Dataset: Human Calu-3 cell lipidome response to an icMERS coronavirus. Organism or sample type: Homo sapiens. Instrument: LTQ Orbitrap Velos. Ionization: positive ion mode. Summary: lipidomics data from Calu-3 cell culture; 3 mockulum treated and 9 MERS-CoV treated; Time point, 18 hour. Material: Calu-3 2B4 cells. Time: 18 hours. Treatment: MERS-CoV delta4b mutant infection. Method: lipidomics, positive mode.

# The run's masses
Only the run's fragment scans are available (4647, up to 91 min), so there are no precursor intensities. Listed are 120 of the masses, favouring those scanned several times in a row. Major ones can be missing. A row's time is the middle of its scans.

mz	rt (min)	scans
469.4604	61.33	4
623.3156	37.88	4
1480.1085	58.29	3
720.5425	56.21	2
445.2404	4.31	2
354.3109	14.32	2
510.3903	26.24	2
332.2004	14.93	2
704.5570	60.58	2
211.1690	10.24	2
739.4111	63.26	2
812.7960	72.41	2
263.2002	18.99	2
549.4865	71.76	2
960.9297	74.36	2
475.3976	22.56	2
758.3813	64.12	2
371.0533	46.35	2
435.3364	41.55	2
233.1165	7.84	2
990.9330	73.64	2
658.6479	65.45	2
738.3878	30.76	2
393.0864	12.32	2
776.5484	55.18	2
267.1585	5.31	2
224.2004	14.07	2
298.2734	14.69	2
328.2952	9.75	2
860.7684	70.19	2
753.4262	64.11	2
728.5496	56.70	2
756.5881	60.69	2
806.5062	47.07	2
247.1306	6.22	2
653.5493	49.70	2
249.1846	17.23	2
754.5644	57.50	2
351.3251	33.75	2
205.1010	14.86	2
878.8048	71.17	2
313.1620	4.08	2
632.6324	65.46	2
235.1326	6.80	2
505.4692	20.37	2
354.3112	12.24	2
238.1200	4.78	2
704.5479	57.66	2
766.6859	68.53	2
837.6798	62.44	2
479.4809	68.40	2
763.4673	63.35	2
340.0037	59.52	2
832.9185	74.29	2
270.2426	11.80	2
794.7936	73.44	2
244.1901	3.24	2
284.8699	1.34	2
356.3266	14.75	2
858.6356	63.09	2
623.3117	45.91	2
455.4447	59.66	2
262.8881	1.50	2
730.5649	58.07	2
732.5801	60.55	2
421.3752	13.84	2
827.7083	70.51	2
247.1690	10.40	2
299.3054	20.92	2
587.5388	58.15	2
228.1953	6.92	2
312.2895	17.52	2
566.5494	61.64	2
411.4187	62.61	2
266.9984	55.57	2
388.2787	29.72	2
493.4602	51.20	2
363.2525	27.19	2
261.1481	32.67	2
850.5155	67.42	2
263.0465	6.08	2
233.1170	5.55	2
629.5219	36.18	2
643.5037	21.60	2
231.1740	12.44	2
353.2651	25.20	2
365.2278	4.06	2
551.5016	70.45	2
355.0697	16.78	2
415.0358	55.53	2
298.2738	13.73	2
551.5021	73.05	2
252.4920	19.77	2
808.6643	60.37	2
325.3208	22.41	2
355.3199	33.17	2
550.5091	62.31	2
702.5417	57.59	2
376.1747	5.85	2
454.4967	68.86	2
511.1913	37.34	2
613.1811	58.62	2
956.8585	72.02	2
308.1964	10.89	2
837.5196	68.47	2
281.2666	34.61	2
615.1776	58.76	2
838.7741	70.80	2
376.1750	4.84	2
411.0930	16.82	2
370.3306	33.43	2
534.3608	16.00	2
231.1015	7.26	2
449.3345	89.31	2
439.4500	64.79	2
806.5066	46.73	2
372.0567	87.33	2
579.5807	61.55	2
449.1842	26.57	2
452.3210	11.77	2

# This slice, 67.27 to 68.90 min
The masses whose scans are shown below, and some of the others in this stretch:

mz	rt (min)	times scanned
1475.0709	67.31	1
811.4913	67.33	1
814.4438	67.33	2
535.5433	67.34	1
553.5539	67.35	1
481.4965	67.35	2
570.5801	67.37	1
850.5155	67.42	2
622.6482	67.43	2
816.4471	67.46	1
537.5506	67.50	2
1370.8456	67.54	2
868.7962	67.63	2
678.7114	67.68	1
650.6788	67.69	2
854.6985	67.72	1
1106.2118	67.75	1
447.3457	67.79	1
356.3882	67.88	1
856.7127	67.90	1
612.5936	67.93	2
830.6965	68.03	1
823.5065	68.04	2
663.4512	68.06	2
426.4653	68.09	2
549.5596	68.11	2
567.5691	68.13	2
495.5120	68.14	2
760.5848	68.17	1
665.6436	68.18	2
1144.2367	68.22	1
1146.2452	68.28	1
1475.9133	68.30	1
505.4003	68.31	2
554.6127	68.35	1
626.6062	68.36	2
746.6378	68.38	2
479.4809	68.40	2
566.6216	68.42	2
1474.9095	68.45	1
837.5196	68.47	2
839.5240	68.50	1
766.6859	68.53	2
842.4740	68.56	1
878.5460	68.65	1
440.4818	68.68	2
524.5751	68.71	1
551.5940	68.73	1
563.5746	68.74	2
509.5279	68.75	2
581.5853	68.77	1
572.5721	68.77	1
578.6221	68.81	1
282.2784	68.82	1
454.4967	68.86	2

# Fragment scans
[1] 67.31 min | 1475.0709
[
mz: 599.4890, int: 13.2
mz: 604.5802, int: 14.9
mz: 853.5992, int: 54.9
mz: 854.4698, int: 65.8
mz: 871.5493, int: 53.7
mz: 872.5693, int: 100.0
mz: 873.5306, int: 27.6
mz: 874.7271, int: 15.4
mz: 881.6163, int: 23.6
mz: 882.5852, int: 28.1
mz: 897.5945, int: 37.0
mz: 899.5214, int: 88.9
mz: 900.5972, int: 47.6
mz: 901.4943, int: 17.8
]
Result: Ion formula probably C81H154NO17P2+. This ion alone may not settle the call. Much of the strong signal is not assigned to this ion.

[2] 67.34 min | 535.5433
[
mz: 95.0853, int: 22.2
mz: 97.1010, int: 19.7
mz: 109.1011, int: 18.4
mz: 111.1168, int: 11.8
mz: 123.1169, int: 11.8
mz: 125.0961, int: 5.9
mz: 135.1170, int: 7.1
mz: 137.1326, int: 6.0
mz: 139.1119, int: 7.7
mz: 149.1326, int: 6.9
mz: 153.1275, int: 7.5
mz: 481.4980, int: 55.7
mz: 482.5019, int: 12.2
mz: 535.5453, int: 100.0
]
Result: Reads as inorganic or metal-containing ion. A better scan would help confirm this.

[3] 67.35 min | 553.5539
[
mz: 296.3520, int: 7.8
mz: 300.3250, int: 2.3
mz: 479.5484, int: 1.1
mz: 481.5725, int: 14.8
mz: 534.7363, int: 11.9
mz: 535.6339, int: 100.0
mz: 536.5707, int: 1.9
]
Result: Reads as inorganic or metal-containing ion.

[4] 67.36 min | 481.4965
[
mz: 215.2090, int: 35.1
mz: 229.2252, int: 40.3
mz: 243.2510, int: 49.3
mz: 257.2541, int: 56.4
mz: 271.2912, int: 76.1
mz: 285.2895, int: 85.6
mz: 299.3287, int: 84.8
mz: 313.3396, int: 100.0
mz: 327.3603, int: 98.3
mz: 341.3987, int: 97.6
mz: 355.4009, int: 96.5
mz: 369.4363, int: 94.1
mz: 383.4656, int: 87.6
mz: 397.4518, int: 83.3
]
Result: Ion formula probably C32H65O2+. A better scan would help confirm this. Much of the strong signal is not assigned to this ion.

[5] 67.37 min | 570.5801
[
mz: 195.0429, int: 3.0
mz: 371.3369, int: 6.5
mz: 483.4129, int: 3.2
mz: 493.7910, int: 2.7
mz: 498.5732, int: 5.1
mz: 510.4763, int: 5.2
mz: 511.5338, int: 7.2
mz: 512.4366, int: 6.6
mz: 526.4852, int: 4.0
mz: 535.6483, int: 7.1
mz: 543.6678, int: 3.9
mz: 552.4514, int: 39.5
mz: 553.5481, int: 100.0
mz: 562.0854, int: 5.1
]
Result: Ion formula probably C36H76NO3+.

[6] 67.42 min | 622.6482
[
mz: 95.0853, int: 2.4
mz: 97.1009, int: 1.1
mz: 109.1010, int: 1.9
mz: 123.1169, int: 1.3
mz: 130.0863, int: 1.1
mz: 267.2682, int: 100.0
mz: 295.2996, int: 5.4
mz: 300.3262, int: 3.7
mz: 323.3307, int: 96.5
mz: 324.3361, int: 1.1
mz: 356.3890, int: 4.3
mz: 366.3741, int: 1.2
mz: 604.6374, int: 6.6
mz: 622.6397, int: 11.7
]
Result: Ion formula probably C41H84NO2+.
Peaks:
  604.6374 = C41H82NO+ (loss of H2O)
  356.3890 = C23H50NO+
  323.3307 = C22H43O+
  295.2996 = C20H39O+
  267.2682 = C18H35O+

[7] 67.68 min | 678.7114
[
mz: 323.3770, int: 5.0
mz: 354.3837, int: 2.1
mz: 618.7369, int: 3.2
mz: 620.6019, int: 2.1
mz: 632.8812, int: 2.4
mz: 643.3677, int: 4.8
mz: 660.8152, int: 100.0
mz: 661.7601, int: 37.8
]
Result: Reads as inorganic or metal-containing ion.

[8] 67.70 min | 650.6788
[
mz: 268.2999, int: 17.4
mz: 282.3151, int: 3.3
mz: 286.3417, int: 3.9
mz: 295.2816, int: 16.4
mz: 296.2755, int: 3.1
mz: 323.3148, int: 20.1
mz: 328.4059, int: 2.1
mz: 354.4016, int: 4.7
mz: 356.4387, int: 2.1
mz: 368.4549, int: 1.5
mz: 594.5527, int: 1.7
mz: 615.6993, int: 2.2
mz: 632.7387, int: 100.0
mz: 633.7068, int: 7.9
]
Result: Ion formula C43H88NO2+; adduct and structure open. A better scan would help confirm this. Much of the strong signal is not assigned to this ion.

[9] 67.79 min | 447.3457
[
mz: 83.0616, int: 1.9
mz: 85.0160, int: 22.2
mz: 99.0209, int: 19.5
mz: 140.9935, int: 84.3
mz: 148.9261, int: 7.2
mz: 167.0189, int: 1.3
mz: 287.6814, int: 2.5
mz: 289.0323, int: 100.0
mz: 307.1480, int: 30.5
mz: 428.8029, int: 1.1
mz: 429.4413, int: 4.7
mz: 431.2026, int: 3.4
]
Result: Ion formula probably C28H47O4+. A better scan would help confirm this. Much of the strong signal is not assigned to this ion.

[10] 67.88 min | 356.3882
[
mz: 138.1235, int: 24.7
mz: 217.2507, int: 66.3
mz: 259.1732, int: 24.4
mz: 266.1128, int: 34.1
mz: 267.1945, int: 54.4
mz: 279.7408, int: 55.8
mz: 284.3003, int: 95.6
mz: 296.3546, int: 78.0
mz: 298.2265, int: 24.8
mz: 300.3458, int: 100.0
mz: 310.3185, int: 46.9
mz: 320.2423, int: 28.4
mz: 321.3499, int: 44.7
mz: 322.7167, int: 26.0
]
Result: Ion formula probably C23H50NO+. Much of the strong signal is not assigned to this ion.

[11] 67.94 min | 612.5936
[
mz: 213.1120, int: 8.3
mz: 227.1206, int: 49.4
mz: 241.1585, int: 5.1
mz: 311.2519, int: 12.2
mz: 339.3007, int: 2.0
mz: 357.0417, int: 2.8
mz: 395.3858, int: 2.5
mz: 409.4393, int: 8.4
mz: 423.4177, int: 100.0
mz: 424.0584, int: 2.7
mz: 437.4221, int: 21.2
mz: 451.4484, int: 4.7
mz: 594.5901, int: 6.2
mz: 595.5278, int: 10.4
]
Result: Ion formula probably C38H78NO4+. A better scan would help confirm this.
Peaks:
  423.4177 = C28H55O2+
  409.4393 = C28H57O+

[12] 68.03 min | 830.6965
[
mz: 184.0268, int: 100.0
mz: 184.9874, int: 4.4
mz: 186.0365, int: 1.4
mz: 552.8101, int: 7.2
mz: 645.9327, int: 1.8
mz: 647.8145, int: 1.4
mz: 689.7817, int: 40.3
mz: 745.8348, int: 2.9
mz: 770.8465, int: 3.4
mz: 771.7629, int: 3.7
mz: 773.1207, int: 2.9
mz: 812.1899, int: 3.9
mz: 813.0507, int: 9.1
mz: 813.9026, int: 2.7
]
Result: Ion formula probably C48H97NO7P+. This ion alone may not settle the call.

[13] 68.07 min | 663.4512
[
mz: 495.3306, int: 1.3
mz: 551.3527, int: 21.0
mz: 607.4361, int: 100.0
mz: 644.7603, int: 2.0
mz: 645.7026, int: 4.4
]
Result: Ion formula C42H64O4P+; adduct and structure open. A better scan would help confirm this. Much of the strong signal is not assigned to this ion.

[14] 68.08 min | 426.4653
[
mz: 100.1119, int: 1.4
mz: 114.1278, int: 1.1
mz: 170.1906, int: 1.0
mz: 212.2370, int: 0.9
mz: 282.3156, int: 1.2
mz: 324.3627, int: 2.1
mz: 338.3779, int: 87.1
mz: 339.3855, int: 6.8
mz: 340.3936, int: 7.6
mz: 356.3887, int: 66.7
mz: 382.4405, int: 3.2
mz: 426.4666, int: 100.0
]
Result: Ion formula C28H60NO+; adduct and structure open. Likely class: Organonitrogen compounds.
Peaks:
  426.4666 = precursor
  356.3887 = C23H50NO+ (loss of C5H10)
  340.3936 = C23H50N+ (loss of C5H10O)
  338.3779 = C23H48N+ (loss of C5H12O)

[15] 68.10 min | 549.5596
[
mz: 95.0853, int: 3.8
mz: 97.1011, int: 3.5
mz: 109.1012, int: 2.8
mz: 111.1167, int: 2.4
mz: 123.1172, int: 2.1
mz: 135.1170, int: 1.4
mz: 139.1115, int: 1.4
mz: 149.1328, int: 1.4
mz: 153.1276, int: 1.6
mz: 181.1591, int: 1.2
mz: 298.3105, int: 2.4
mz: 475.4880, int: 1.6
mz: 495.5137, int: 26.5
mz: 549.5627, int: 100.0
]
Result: Ion formula probably C37H73O2+.
Peaks:
  549.5627 = precursor
  495.5137 = C33H67O2+ (loss of C4H6)
  475.4880 = C33H63O+ (loss of C4H10O)
  181.1591 = C12H21O+
  153.1276 = C10H17O+
  149.1328 = C11H17+
  139.1115 = C9H15O+
  135.1170 = C10H15+
  123.1172 = C9H15+
  111.1167 = C8H15+
  109.1012 = C8H13+
  97.1011 = C7H13+
  95.0853 = C7H11+

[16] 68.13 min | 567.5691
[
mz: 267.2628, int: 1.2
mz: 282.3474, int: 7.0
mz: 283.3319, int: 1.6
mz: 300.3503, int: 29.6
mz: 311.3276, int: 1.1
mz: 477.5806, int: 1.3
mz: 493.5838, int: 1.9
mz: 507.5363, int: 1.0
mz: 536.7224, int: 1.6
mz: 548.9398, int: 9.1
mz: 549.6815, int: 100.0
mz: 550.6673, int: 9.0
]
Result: Ion formula probably C37H75O3+. This ion alone may not settle the call. Much of the strong signal is not assigned to this ion.

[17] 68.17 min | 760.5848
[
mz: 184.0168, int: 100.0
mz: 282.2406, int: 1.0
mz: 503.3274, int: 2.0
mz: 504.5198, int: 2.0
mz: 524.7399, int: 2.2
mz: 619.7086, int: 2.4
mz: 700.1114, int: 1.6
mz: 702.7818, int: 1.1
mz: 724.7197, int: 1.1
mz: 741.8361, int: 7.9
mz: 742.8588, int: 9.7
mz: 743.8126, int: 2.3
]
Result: Ion formula probably C42H83NO8P+. A better scan would help confirm this.

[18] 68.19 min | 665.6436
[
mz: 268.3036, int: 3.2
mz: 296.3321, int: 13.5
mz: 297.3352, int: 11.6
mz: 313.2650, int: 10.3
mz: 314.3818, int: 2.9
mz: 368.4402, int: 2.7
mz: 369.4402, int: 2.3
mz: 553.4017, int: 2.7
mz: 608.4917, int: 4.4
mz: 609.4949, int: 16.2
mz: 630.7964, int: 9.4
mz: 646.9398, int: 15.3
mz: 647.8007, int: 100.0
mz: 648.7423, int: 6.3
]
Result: Ion formula probably C43H85O4+. A better scan would help confirm this. Much of the strong signal is not assigned to this ion.

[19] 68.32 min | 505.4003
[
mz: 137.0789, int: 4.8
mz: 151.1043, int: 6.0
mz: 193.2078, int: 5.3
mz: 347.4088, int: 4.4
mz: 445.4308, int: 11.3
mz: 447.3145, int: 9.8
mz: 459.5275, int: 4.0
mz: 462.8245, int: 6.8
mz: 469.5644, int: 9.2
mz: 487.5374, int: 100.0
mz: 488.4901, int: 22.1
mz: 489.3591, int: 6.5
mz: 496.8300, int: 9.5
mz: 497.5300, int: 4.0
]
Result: Ion formula probably C30H53N2O4+. A better scan would help confirm this. Much of the strong signal is not assigned to this ion.

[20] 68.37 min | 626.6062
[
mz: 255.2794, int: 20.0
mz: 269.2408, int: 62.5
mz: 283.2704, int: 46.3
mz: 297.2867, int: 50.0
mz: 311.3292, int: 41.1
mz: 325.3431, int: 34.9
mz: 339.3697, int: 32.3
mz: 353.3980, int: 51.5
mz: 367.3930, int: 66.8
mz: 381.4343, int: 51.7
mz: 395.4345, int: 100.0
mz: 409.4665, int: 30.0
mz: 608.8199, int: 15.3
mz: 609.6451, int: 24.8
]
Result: Ion formula probably C39H80NO4+.

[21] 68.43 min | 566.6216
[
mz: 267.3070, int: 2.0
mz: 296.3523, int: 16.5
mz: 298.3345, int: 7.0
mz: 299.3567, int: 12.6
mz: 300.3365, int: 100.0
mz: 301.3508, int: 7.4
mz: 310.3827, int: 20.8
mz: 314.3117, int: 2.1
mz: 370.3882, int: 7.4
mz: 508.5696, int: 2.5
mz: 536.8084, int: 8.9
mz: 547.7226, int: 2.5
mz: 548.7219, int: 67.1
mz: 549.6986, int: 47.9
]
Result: Reads as inorganic or metal-containing ion.

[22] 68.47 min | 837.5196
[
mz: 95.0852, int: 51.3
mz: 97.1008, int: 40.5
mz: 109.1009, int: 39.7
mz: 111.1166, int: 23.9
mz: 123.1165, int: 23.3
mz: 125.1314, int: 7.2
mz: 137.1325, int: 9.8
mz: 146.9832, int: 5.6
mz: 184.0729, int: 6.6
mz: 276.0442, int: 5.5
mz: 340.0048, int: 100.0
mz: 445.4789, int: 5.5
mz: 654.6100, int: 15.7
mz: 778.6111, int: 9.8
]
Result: Small ions: 137.1325 C10H17+, 123.1165 C9H15+, 111.1166 C8H15+, 109.1009 C8H13+, 97.1008 C7H13+, 95.0852 C7H11+. No confident formula. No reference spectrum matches.

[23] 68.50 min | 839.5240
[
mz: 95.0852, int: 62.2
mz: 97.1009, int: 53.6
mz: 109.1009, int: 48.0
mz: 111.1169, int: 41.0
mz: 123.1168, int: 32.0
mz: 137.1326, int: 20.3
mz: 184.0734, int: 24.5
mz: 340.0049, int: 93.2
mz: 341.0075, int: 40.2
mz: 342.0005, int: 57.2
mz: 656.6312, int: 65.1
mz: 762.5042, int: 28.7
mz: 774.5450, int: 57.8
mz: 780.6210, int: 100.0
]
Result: Small ions: 137.1326 C10H17+, 123.1168 C9H15+, 111.1169 C8H15+, 109.1009 C8H13+, 97.1009 C7H13+, 95.0852 C7H11+. No confident formula. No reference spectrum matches.

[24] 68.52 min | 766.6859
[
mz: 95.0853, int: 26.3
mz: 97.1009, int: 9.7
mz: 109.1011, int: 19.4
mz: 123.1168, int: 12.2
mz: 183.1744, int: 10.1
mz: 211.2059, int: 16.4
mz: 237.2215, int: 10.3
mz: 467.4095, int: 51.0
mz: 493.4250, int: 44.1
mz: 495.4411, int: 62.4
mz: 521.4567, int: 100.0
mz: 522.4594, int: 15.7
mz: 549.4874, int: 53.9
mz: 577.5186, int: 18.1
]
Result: C47H92NO6+; most likely C47H88O6 as [M+NH4]+. No structure assigned. Likely class: Glycerolipids.
Peaks:
  577.5186 = C37H69O4+
  549.4874 = C35H65O4+
  521.4567 = C33H61O4+
  495.4411 = C31H59O4+
  493.4250 = C31H57O4+
  467.4095 = C29H55O4+
  237.2215 = C16H29O+
  211.2059 = C14H27O+
  183.1744 = C12H23O+
  123.1168 = C9H15+
  109.1011 = C8H13+
  97.1009 = C7H13+
  95.0853 = C7H11+

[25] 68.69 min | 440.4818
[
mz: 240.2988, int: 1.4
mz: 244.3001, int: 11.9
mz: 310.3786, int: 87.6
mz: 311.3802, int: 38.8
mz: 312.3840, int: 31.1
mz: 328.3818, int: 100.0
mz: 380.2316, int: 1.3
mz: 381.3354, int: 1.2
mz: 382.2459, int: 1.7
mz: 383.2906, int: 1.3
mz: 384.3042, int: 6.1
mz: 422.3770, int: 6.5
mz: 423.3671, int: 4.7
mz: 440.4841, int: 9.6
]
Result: Ion formula C29H62NO+; adduct and structure open. A better scan would help confirm this. Much of the strong signal is not assigned to this ion.

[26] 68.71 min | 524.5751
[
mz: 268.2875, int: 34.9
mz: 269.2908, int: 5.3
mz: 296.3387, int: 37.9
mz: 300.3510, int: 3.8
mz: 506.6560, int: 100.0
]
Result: Ion formula probably C35H74NO+. A better scan would help confirm this.

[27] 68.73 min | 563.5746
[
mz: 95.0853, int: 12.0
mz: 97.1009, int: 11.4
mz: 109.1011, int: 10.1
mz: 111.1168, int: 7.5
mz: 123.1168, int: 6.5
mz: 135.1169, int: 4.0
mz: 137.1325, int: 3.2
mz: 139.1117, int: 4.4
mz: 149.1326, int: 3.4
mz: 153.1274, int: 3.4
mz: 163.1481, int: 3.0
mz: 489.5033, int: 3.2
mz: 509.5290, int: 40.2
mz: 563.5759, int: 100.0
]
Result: Ion formula probably C38H75O2+. A better scan would help confirm this.
Peaks:
  563.5759 = precursor
  509.5290 = C34H69O2+ (loss of C4H6)
  489.5033 = C34H65O+ (loss of C4H10O)
  163.1481 = C12H19+
  153.1274 = C10H17O+
  149.1326 = C11H17+
  139.1117 = C9H15O+
  137.1325 = C10H17+
  135.1169 = C10H15+
  123.1168 = C9H15+
  111.1168 = C8H15+
  109.1011 = C8H13+
  97.1009 = C7H13+
  95.0853 = C7H11+

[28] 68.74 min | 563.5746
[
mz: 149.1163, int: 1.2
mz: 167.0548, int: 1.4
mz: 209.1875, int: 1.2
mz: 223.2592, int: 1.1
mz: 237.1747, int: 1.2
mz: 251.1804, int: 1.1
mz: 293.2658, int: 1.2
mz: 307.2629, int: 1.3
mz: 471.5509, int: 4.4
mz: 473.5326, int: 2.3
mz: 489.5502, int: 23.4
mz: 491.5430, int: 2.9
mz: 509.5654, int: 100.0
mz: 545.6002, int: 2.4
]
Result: Ion formula probably C38H75O2+. A better scan would help confirm this.
Peaks:
  509.5654 = C35H73O+ (loss of C3H2O)

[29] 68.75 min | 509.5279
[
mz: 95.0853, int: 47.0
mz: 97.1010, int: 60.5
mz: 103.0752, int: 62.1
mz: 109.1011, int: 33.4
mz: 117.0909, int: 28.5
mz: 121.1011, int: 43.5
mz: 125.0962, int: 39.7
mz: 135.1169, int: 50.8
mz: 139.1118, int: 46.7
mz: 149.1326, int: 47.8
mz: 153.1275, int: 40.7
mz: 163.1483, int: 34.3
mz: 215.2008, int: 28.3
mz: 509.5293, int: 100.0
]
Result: Tentatively Methyl Tritriacontanoate, CCCCCCCCCCCCCCCCCCCCCCCCCCCCCCCCC(=O)OC or a related isomer (C34H68O2, [M+H]+). Likely class: Fatty Acyls.
Possible structures for C34H68O2 [M+H]+ (probability):
  Methyl Tritriacontanoate, CCCCCCCCCCCCCCCCCCCCCCCCCCCCCCCCC(=O)OC: 14%
  decyl tetracosanoate, CCCCCCCCCCCCCCCCCCCCCCCC(=O)OCCCCCCCCCC: 8%
  octyl hexacosanoate, CCCCCCCCCCCCCCCCCCCCCCCCCC(=O)OCCCCCCCC: 6%
  not listed: 72%
Peaks:
  509.5293 = precursor
  215.2008 = C13H27O2+
  163.1483 = C12H19+
  153.1275 = C10H17O+
  149.1326 = C11H17+
  139.1118 = C9H15O+
  135.1169 = C10H15+
  125.0962 = C8H13O+
  121.1011 = C9H13+
  117.0909 = C6H13O2+
  109.1011 = C8H13+
  103.0752 = C5H11O2+
  97.1010 = C7H13+
  95.0853 = C7H11+

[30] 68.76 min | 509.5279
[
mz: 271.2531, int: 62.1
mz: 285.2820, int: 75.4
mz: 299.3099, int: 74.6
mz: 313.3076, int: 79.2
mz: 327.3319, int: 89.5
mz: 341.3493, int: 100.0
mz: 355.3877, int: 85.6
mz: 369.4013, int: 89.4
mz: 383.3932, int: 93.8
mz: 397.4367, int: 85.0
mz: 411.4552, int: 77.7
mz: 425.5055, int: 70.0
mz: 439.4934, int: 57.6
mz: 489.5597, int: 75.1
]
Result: Ion formula probably C34H69O2+. Much of the strong signal is not assigned to this ion.

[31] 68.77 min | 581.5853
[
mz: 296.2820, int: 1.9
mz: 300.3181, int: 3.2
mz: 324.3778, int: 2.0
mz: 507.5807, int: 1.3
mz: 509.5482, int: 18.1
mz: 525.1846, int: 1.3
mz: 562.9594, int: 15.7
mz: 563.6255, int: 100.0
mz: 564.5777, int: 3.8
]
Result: Reads as inorganic or metal-containing ion.

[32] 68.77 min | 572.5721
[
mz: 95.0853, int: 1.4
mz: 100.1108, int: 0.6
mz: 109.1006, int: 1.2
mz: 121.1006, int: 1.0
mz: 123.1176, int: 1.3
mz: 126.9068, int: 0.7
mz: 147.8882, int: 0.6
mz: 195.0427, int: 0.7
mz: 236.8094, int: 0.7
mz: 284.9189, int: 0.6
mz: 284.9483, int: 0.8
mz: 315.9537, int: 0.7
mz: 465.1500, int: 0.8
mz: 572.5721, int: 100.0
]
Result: Ion formula C37H75NNaO+; adduct and structure open. This ion alone may not settle the call.

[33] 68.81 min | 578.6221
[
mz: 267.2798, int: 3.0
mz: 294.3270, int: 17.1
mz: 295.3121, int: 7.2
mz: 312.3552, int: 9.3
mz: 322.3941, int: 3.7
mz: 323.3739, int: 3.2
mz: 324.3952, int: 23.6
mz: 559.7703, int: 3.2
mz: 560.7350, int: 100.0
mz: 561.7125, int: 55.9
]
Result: Reads as inorganic or metal-containing ion.

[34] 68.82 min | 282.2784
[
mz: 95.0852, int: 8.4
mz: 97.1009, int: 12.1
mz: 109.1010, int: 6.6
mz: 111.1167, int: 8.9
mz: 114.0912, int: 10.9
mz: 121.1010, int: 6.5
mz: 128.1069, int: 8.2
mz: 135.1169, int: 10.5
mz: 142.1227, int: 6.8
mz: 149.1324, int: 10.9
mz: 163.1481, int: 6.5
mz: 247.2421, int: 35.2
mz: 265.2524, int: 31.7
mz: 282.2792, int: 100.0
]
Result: Tentatively the lipid FA 18:1 amide (C18H35NO, [M+H]+).
Peaks:
  282.2792 = precursor
  265.2524 = C18H33O+ (loss of NH3)
  247.2421 = C18H31+ (loss of H2O + NH3)
  149.1324 = C11H17+
  142.1227 = C8H16NO+
  135.1169 = C10H15+
  128.1069 = C7H14NO+
  121.1010 = C9H13+
  114.0912 = C6H12NO+
  111.1167 = C8H15+
  109.1010 = C8H13+
  97.1009 = C7H13+
  95.0852 = C7H11+

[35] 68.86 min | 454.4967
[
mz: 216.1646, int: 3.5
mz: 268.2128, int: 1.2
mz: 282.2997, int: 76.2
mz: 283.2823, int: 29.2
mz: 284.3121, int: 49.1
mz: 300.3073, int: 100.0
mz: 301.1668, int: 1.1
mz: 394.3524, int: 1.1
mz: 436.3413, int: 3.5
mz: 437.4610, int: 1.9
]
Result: Ion formula C30H64NO+; adduct and structure open. A better scan would help confirm this. Much of the strong signal is not assigned to this ion.

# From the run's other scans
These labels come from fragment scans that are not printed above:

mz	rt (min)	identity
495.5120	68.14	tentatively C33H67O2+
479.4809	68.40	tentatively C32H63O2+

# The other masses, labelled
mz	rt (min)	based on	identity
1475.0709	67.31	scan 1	tentatively C81H154NO17P2+ (the spectrum may be mixed)
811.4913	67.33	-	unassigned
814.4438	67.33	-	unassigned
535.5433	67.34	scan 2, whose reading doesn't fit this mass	unassigned
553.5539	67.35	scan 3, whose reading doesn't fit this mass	unassigned
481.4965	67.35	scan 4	tentatively C32H65O2+ (the spectrum may be mixed)
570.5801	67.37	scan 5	tentatively C36H76NO3+
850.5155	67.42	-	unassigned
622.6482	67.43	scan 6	tentatively C41H84NO2+
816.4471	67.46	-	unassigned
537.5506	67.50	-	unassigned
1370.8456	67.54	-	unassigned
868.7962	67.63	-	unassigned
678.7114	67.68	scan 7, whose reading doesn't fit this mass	unassigned
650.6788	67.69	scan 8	probably C43H88NO2+ (the spectrum may be mixed)
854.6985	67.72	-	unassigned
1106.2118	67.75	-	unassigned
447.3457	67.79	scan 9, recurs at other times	tentatively C28H47O4+ (the spectrum may be mixed) (perhaps background, or a peak's tail)
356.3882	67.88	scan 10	tentatively C23H50NO+ (the spectrum may be mixed)
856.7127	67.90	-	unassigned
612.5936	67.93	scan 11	tentatively C38H78NO4+
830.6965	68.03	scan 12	tentatively C48H97NO7P+
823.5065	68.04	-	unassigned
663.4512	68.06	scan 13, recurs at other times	probably C42H64O4P+ (the spectrum may be mixed) (perhaps background, or a peak's tail)
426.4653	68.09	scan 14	C28H60NO+
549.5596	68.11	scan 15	tentatively C37H73O2+
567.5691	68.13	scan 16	tentatively C37H75O3+ (the spectrum may be mixed)
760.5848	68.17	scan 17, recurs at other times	tentatively C42H83NO8P+ (perhaps background, or a peak's tail)
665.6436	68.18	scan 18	tentatively C43H85O4+ (the spectrum may be mixed)
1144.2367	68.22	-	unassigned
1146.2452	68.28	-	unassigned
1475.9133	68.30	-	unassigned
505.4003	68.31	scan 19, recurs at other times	tentatively C30H53N2O4+ (the spectrum may be mixed) (perhaps background, or a peak's tail)
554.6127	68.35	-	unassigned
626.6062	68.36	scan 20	tentatively C39H80NO4+
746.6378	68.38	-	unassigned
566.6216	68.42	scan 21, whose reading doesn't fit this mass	unassigned
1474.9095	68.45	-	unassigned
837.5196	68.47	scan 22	unassigned
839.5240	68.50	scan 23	unassigned
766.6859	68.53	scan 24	probably C47H88O6 [M+NH4]+
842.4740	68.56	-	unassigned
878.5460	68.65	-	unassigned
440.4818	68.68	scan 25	probably C29H62NO+ (the spectrum may be mixed)
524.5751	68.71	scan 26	tentatively C35H74NO+
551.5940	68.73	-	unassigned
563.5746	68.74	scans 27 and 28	tentatively C38H75O2+
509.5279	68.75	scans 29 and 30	tentatively Methyl Tritriacontanoate or an isomer, C34H68O2 [M+H]+
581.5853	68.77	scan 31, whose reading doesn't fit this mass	unassigned
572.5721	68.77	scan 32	probably C37H75NNaO+
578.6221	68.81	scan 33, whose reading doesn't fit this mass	unassigned
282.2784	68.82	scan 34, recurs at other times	tentatively FA 18:1 amide, C18H35NO [M+H]+, usually a lab contaminant (perhaps background, or a peak's tail)
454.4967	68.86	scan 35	probably C30H64NO+ (the spectrum may be mixed)